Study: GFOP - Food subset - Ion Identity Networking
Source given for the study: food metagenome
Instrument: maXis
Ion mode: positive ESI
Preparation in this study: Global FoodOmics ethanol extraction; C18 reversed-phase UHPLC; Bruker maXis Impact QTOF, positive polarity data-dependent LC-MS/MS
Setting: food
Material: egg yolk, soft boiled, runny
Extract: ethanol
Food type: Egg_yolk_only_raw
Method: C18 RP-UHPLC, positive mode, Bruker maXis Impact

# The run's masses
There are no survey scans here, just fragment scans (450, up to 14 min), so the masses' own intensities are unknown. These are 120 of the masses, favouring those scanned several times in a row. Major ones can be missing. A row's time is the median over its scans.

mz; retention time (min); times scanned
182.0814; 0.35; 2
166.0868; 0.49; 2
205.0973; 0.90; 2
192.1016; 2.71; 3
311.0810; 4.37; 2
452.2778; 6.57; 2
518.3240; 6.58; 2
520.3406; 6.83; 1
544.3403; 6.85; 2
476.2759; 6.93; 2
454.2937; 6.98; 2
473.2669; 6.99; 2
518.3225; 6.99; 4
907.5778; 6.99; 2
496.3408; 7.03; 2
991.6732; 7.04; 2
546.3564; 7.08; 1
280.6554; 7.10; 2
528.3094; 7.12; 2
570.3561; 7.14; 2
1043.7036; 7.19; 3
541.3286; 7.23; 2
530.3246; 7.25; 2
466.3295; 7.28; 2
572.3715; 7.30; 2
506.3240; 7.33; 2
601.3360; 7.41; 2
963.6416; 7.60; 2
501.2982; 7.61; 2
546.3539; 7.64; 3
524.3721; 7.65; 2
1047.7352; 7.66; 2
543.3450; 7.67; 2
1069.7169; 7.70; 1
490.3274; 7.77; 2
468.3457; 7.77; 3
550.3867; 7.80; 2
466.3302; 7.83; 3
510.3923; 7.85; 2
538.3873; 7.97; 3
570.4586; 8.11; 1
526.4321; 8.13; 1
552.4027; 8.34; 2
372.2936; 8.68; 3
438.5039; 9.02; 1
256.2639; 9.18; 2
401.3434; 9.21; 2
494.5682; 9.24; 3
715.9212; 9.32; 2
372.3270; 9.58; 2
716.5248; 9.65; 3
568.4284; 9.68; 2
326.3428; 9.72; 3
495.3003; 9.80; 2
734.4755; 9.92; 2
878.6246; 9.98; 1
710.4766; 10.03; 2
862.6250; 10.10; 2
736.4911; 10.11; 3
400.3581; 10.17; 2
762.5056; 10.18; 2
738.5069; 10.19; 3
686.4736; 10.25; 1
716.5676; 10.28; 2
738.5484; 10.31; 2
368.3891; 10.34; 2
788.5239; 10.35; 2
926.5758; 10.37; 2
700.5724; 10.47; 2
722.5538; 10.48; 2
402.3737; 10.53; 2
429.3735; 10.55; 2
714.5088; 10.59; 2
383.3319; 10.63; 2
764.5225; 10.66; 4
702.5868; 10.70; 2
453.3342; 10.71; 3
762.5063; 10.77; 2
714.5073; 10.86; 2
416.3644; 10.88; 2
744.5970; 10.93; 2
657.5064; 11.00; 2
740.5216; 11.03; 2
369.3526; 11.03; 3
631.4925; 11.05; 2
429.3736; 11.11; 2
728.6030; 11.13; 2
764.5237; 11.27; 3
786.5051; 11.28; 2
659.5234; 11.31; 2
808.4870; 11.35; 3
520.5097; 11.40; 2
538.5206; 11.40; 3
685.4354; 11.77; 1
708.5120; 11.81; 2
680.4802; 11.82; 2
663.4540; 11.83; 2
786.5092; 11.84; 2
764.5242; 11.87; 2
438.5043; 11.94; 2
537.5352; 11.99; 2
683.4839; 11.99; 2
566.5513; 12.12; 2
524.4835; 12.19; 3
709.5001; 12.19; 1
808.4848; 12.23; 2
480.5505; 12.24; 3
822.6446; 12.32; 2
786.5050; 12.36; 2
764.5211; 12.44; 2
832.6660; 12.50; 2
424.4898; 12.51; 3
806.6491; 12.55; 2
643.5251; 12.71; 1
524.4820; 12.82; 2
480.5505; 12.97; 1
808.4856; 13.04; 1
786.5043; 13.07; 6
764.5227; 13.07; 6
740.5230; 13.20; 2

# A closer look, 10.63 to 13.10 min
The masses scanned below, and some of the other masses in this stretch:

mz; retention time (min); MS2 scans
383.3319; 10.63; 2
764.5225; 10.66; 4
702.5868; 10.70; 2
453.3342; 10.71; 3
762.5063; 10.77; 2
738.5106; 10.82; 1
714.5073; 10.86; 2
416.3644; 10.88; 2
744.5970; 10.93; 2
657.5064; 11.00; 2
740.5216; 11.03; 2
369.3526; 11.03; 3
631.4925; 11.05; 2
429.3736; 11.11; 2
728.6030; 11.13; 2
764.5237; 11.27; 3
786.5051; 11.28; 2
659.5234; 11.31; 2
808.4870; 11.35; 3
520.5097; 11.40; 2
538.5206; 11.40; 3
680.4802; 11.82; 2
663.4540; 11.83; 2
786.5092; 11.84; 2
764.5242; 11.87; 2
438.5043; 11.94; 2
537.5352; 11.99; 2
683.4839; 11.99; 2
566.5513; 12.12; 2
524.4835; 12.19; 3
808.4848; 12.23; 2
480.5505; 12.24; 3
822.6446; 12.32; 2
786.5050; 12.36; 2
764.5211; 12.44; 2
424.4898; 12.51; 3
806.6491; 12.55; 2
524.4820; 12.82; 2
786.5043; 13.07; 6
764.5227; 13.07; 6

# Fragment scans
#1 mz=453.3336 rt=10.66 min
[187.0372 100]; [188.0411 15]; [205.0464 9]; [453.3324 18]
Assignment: Tentative composition C28H46NaO3+. (p = 0.58).
Fragment ions:
- 187.0372: C9H8NaO3+
- 453.3324: C28H46NaO3+ (precursor)
Chance of each structure for C28H46O3 [M+Na]+:
- Cc1c(O)cc2c(c1C=O)OC(C)(CCCC(C)CCCC(C)CCCC(C)C)CC2 (11%)
- Cc1cc(O)c(C=O)c2c1OC(C)(CCCC(C)CCCC(C)CCCC(C)C)CC2 (10%)
- CC(=O)c1c(O)ccc2c1OC(C)(CCCC(C)CCCC(C)CCCC(C)C)CC2 (6%)
- CC(=O)c1cc2c(cc1O)OC(C)(CCCC(C)CCCC(C)CCCC(C)C)CC2 (4%)
- not listed (69%)

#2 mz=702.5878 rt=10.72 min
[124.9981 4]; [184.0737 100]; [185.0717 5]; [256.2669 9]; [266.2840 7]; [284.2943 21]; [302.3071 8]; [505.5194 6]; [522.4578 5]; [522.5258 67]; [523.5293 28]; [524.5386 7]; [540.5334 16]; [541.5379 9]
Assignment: Neutral losses: C6H10O5 to 540.5334, C6H12O6 to 522.5258.

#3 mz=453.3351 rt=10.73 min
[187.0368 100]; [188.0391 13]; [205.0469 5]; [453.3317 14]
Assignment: Tentative composition C28H46NaO3+. (p = 0.58).
Fragment ions:
- 187.0368: C9H8NaO3+
- 453.3317: C28H46NaO3+ (precursor)
Chance of each structure for C28H46O3 [M+Na]+:
- Cc1c(O)cc2c(c1C=O)OC(C)(CCCC(C)CCCC(C)CCCC(C)C)CC2 (11%)
- Cc1cc(O)c(C=O)c2c1OC(C)(CCCC(C)CCCC(C)CCCC(C)C)CC2 (10%)
- CC(=O)c1c(O)ccc2c1OC(C)(CCCC(C)CCCC(C)CCCC(C)C)CC2 (6%)
- CC(=O)c1cc2c(cc1O)OC(C)(CCCC(C)CCCC(C)CCCC(C)C)CC2 (4%)
- not listed (69%)

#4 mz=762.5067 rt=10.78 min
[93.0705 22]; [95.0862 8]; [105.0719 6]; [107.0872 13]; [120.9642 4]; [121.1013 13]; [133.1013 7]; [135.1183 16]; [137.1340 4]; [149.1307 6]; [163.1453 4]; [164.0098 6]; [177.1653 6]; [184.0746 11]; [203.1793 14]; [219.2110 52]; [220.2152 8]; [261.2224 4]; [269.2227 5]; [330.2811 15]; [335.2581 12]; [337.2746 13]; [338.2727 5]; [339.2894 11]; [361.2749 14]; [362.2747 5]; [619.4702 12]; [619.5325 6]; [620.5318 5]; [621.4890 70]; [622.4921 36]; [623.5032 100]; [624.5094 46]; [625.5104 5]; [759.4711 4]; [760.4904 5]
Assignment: The ion is C43H73NO8P+. (p = 0.97).
Fragment ions:
- 93.0705: C7H9+
- 95.0862: C7H11+
- 121.1013: C9H13+
- 133.1013: C10H13+
- 184.0746: C5H15NO4P+
- 203.1793: C15H23+
- 219.2110: C16H27+
- 261.2224: C18H29O+
- 335.2581: C21H35O3+
- 337.2746: C21H37O3+
- 339.2894: C21H39O3+
- 361.2749: C23H37O3+
- 619.4702: C34H68O7P+
- 621.4890: C41H65O4+
- 623.5032: C41H67O4+

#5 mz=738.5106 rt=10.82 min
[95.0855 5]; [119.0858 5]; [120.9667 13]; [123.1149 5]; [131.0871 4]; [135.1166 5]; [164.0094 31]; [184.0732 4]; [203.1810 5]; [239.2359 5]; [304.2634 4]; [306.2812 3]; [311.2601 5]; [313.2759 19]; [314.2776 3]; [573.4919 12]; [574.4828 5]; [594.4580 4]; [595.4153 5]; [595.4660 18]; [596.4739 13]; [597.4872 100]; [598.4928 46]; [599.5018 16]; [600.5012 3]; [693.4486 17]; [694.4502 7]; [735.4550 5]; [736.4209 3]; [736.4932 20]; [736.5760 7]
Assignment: Fragments are those of a phosphatidylethanolamine. Mass fits PE 36:5, C41H72NO8P, as [M+H]+. Sum composition; the individual chains are not resolved.
Fragment ions:
- 95.0855: C7H11+
- 119.0858: C9H11+
- 135.1166: C10H15+
- 304.2634: C20H34NO+
- 313.2759: C22H35N+•
- 573.4919: C40H63NO+•
- 574.4828: C36H64NO4+
- 595.4153: C34H60O6P+
- 599.5018: C39H67O4+
- 693.4486: C39H66O8P+

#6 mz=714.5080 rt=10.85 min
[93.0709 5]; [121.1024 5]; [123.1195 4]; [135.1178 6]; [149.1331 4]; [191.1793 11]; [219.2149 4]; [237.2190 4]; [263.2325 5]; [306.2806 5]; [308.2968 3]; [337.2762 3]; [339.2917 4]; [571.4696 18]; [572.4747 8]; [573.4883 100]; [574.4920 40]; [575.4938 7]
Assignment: PE 34:3, C39H72NO8P, [M+H]+; phosphatidylethanolamine by its class-specific fragments.
Fragment ions:
- 93.0709: C7H9+
- 135.1178: C10H15+
- 149.1331: C11H17+
- 191.1793: C14H23+
- 306.2806: C20H36NO+
- 573.4883: C37H65O4+

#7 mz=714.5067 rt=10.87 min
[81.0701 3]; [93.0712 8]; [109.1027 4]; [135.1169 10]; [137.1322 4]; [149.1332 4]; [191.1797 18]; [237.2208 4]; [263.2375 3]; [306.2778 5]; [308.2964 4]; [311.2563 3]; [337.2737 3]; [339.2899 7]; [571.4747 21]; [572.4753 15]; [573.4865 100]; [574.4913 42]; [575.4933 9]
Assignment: Lipid: PE 34:3 (C39H72NO8P, [M+H]+).
Fragment ions:
- 135.1169: C10H15+
- 149.1332: C11H17+
- 191.1797: C14H23+
- 237.2208: C16H29O+
- 308.2964: C20H38NO+
- 339.2899: C21H39O3+
- 571.4747: C37H63O4+
- 573.4865: C37H65O4+

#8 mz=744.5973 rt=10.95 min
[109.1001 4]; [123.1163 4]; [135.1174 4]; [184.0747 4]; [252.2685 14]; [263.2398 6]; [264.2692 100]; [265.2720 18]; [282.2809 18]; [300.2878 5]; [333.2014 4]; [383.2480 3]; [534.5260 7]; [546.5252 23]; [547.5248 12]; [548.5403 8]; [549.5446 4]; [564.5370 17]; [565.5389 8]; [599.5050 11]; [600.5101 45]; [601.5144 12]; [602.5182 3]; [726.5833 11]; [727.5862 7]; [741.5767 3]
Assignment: Tentatively the lipid HexCer 36:1;O3 (C42H81NO9, [M+H]+). (p = 0.58).
Fragment ions:
- 252.2685: C17H34N+
- 264.2692: C18H34N+
- 534.5260: C35H68NO2+
- 546.5252: C36H68NO2+
- 547.5248: C40H67+
- 548.5403: C36H70NO2+
- 564.5370: C36H70NO3+
- 599.5050: C39H67O4+
- 600.5101: C39H68O4+•

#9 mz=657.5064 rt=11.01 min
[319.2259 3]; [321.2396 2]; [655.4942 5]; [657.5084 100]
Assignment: The ion is C39H70NaO6+. (p = 0.97).
Fragment ions:
- 321.2396: C18H34NaO3+
- 657.5084: C39H70NaO6+ (precursor)

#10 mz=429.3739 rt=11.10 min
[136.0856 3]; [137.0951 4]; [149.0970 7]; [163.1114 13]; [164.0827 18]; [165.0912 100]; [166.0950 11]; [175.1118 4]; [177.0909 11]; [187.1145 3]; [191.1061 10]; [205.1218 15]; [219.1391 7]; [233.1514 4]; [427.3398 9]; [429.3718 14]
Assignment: C29H49O2+; most likely C29H48O2 as [M+H]+. No structure assigned. (p = 0.73). Class: Prenol lipids.
Fragment ions:
- 149.0970: C10H13O+
- 163.1114: C11H15O+
- 164.0827: C10H12O2+•
- 165.0912: C10H13O2+
- 175.1118: C12H15O+
- 177.0909: C11H13O2+
- 191.1061: C12H15O2+
- 205.1218: C13H17O2+
- 219.1391: C14H19O2+
- 429.3718: C29H49O2+ (precursor)

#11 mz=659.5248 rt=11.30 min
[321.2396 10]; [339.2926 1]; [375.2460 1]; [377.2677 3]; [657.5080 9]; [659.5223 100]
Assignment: Tentative composition C39H72NaO6+.
Fragment ions:
- 321.2396: C18H34NaO3+
- 659.5223: C39H72NaO6+ (precursor)

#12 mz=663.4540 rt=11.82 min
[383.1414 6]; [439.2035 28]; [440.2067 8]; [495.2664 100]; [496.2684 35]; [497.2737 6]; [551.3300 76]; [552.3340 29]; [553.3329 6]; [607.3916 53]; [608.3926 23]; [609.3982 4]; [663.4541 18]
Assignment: Level 2: Tris(2,4-di-tert-butylphenyl)phosphate | C42H63O4P | [M+H]+ | CC(C)(C)c1ccc(OP(=O)(Oc2ccc(C(C)(C)C)cc2C(C)(C)C)Oc2ccc(C(C)(C)C)cc2C(C)(C)C)c(C(C)(C)C)c1.
Fragment ions:
- 383.1414: C22H24O4P+
- 439.2035: C26H32O4P+
- 495.2664: C30H40O4P+
- 551.3300: C34H48O4P+
- 607.3916: C38H56O4P+
- 663.4541: C42H64O4P+ (precursor)

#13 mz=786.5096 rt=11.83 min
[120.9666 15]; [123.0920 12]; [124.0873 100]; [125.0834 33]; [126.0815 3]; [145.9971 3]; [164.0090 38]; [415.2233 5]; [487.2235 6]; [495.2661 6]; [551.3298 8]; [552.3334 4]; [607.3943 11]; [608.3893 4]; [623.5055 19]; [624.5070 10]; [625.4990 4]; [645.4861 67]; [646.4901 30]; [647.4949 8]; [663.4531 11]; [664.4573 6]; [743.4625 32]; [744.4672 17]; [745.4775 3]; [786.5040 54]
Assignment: By mass alone: 124.0873 C6H10N3+, 123.0920 C7H11N2+.

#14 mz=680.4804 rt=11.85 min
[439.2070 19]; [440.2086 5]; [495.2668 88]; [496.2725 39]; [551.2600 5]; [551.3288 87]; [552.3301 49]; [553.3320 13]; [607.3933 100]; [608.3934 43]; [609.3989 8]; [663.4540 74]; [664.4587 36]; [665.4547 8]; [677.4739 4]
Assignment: Elutes with scan 12, and together they fit one molecule, C42H63O4P, as [M+H]+ there and [M+NH4]+ here. [M+NH4]+ of C42H63O4P, probably Tris(2,4-di-tert-butylphenyl)phosphate, CC(C)(C)c1ccc(OP(=O)(Oc2ccc(C(C)(C)C)cc2C(C)(C)C)Oc2ccc(C(C)(C)C)cc2C(C)(C)C)c(C(C)(C)C)c1. (p = 0.80).
Fragment ions:
- 495.2668: C30H40O4P+
- 551.3288: C34H48O4P+
- 607.3933: C38H56O4P+
- 663.4540: C42H64O4P+
Chance of each structure for C42H63O4P [M+NH4]+:
- Tris(2,4-di-tert-butylphenyl)phosphate, CC(C)(C)c1ccc(OP(=O)(Oc2ccc(C(C)(C)C)cc2C(C)(C)C)Oc2ccc(C(C)(C)C)cc2C(C)(C)C)c(C(C)(C)C)c1 (80%)
- not listed (20%)

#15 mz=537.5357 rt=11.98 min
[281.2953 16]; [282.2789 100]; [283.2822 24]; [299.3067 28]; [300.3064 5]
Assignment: Tentatively N-[2-(hexadecanoylamino)ethyl]hexadecanamide, CCCCCCCCCCCCCCCC(=O)NCCNC(=O)CCCCCCCCCCCCCCC or a related isomer (C34H68N2O2, [M+H]+). (p = 0.68).
Fragment ions:
- 281.2953: C18H37N2+
- 282.2789: C18H36NO+
- 299.3067: C18H39N2O+

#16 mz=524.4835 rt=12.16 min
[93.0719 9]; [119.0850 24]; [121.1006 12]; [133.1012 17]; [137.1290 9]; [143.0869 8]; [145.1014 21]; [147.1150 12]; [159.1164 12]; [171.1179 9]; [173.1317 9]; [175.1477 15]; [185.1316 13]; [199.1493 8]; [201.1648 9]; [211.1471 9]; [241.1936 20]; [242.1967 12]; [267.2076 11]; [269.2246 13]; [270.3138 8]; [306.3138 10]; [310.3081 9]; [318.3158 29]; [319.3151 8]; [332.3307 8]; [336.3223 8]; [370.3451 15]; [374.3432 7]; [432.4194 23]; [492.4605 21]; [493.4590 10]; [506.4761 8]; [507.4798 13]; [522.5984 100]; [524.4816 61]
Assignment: By mass alone: 159.1164 C12H15+, 145.1014 C11H13+, 133.1012 C10H13+, 119.0850 C9H11+.

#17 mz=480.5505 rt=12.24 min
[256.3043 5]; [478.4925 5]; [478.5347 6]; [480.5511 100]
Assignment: The ion is C33H70N+.

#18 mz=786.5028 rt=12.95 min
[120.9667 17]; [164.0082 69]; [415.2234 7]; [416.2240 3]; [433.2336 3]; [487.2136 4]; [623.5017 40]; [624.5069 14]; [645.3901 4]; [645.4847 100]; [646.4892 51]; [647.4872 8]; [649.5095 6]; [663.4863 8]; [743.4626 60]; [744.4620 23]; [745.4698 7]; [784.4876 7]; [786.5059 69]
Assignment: The ion is C43H74NNaO8P+.

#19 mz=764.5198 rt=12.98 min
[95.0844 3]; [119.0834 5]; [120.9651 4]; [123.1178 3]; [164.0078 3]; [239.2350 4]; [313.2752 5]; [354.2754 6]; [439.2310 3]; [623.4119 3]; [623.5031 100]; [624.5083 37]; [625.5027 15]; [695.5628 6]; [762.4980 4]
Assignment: Level 3: PE 38:6 | C43H74NO8P | [M+H]+. Sum composition; the individual chains are not resolved.
Fragment ions:
- 313.2752: C19H37O3+
- 623.5031: C41H67O4+

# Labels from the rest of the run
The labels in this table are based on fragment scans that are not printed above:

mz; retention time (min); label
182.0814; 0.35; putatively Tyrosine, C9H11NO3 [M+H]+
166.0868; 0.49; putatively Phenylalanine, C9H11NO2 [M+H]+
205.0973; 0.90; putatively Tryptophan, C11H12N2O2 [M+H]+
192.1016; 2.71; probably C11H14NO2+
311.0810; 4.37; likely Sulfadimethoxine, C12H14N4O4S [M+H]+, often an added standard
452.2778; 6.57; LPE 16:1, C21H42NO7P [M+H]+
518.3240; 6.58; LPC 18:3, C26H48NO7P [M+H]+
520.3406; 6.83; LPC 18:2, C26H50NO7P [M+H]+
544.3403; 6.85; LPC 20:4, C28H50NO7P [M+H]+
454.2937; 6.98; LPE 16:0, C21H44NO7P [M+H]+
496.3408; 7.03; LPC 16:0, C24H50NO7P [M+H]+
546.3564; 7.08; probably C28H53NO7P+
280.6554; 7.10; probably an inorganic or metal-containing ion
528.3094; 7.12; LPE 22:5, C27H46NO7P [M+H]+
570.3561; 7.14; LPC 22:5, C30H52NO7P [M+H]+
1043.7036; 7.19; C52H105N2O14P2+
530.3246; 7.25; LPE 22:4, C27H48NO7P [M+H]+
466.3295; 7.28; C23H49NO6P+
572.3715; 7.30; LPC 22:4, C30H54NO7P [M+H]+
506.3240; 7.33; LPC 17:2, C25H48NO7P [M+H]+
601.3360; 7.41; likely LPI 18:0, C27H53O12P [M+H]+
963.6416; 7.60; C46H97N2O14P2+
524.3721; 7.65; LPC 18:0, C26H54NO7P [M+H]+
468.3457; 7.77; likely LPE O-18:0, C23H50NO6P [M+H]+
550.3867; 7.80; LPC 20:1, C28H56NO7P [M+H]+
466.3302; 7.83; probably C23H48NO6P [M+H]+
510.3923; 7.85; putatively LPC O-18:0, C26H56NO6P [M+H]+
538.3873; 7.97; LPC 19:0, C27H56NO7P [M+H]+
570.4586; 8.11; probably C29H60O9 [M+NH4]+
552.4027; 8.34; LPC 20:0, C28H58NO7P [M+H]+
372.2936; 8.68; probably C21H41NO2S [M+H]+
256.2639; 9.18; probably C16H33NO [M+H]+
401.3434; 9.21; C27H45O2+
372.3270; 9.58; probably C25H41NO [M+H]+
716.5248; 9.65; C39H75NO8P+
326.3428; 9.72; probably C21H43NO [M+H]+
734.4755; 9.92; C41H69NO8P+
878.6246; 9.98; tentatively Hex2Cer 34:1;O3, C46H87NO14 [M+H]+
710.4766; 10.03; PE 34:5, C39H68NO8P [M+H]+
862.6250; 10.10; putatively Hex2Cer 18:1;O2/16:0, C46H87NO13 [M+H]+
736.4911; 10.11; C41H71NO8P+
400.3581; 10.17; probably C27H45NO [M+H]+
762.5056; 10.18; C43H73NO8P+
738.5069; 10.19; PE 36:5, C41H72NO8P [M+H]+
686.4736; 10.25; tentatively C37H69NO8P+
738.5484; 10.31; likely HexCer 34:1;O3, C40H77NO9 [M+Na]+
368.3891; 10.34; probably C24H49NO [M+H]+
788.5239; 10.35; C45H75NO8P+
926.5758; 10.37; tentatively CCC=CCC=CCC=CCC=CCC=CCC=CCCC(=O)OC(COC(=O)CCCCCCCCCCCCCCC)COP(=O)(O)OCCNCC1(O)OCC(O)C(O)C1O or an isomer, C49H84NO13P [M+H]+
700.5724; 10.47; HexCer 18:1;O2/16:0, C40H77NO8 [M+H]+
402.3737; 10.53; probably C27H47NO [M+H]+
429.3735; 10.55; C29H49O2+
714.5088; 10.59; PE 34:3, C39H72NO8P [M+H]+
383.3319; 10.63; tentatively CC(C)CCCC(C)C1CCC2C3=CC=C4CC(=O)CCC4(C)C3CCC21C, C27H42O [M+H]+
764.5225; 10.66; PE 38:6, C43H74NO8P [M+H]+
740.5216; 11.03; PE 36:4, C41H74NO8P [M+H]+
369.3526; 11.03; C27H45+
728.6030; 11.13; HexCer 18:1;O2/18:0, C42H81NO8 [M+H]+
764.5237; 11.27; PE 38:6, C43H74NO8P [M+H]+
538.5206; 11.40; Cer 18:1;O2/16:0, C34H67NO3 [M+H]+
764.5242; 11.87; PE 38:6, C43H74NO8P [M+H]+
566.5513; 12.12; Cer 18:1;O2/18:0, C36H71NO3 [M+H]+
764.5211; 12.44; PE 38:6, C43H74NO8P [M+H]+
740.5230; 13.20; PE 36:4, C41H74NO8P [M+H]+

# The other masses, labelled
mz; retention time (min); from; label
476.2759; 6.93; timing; probably [M+Na]+ of the molecule that gives 454.2937 (LPE 16:0)
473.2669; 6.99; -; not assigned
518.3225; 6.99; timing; probably [M+Na]+ of the molecule that gives 496.3408 (LPC 16:0)
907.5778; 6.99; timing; probably [2M+H]+ of the molecule that gives 454.2937 (LPE 16:0)
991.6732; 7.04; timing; probably [2M+H]+ of the molecule that gives 496.3408 (LPC 16:0)
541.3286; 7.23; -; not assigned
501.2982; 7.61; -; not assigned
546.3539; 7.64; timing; probably [M+Na]+ of the molecule that gives 524.3721 (LPC 18:0)
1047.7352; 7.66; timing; probably [2M+H]+ of the molecule that gives 524.3721 (LPC 18:0)
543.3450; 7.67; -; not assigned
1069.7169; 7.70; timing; probably [2M+Na]+ of the molecule that gives 524.3721 (LPC 18:0)
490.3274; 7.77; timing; probably [M+Na]+ of the molecule that gives 468.3457 (likely LPE O-18:0)
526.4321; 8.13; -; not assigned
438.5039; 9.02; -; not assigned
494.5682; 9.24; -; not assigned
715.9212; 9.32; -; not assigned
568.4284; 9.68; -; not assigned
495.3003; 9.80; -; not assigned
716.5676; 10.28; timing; probably [M+H]+ of the molecule that gives 738.5484 (likely HexCer 34:1;O3)
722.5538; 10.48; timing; probably [M+Na]+ of the molecule that gives 700.5724 (HexCer 18:1;O2/16:0)
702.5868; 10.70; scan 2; not assigned
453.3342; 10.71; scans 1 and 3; tentatively C28H46NaO3+
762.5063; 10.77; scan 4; C43H73NO8P+
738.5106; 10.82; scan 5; PE 36:5, C41H72NO8P [M+H]+
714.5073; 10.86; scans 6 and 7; PE 34:3, C39H72NO8P [M+H]+
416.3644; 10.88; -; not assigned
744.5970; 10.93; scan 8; tentatively HexCer 36:1;O3, C42H81NO9 [M+H]+
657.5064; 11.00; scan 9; C39H70NaO6+
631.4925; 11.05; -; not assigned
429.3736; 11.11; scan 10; probably C29H48O2 [M+H]+
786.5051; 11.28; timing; probably [M+Na]+ of the molecule that gives 764.5237 (PE 38:6)
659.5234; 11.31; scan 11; tentatively C39H72NaO6+
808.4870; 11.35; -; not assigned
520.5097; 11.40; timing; probably [M+H-H2O]+ of the molecule that gives 538.5206 (Cer 18:1;O2/16:0)
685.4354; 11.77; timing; probably [M+Na]+ of the molecule that gives 663.4540 (putatively Tris(2,4-di-tert-butylphenyl)phosphate), usually a lab contaminant
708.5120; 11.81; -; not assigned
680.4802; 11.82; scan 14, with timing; probably [M+NH4]+ of the molecule that gives 663.4540 (putatively Tris(2,4-di-tert-butylphenyl)phosphate), usually a lab contaminant
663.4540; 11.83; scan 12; putatively Tris(2,4-di-tert-butylphenyl)phosphate, C42H63O4P [M+H]+, usually a lab contaminant
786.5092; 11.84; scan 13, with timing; probably [M+Na]+ of the molecule that gives 764.5242 (PE 38:6)
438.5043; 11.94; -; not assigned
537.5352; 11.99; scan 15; tentatively N-[2-(hexadecanoylamino)ethyl]hexadecanamide or an isomer, C34H68N2O2 [M+H]+, usually a lab contaminant
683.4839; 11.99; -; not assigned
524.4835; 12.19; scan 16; not assigned
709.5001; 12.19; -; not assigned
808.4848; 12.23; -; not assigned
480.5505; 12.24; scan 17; probably C33H70N+
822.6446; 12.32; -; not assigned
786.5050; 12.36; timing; probably [M+Na]+ of the molecule that gives 764.5211 (PE 38:6)
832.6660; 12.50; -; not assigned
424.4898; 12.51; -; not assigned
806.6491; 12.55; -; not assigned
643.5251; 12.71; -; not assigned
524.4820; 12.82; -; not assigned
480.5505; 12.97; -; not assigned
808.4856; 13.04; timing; probably [M+2Na-H]+ of the molecule that gives 764.5227 (PE 38:6)
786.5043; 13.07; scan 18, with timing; probably [M+Na]+ of the molecule that gives 764.5227 (PE 38:6)
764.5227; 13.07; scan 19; PE 38:6, C43H74NO8P [M+H]+

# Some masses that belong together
- At 6.98 min, 3 masses probably come from one molecule, LPE 16:0 (C21H44NO7P): 454.2937 [M+H]+, 476.2759 [M+Na]+ and 907.5778 [2M+H]+.
- At 7.03 min, 3 masses probably come from one molecule, LPC 16:0 (C24H50NO7P): 496.3408 [M+H]+, 518.3225 [M+Na]+ and 991.6732 [2M+H]+.
- At 7.65 min, 4 masses probably come from one molecule, LPC 18:0 (C26H54NO7P): 524.3721 [M+H]+, 546.3539 [M+Na]+, 1047.7352 [2M+H]+ and 1069.7169 [2M+Na]+.
- At 7.77 min, 2 masses probably come from one molecule, likely LPE O-18:0 (C23H50NO6P): 468.3457 [M+H]+ and 490.3274 [M+Na]+.
- At 10.31 min, 2 masses probably come from one molecule, likely HexCer 34:1;O3 (C40H77NO9): 738.5484 [M+Na]+ and 716.5676 [M+H]+.
- At 10.47 min, 2 masses probably come from one molecule, HexCer 18:1;O2/16:0 (C40H77NO8): 700.5724 [M+H]+ and 722.5538 [M+Na]+.
- At 11.27 min, 2 masses probably come from one molecule, PE 38:6 (C43H74NO8P): 764.5237 [M+H]+ and 786.5051 [M+Na]+.
- At 11.40 min, 2 masses probably come from one molecule, Cer 18:1;O2/16:0 (C34H67NO3): 538.5206 [M+H]+ and 520.5097 [M+H-H2O]+.
- At 11.83 min, 3 masses probably come from one molecule, putatively Tris(2,4-di-tert-butylphenyl)phosphate (C42H63O4P), usually a lab contaminant: 663.4540 [M+H]+, 685.4354 [M+Na]+ and 680.4802 [M+NH4]+.
- At 11.87 min, 2 masses probably come from one molecule, PE 38:6 (C43H74NO8P): 764.5242 [M+H]+ and 786.5092 [M+Na]+.
- At 12.44 min, 2 masses probably come from one molecule, PE 38:6 (C43H74NO8P): 764.5211 [M+H]+ and 786.5050 [M+Na]+.
- At 13.07 min, 3 masses probably come from one molecule, PE 38:6 (C43H74NO8P): 764.5227 [M+H]+, 786.5043 [M+Na]+ and 808.4856 [M+2Na-H]+.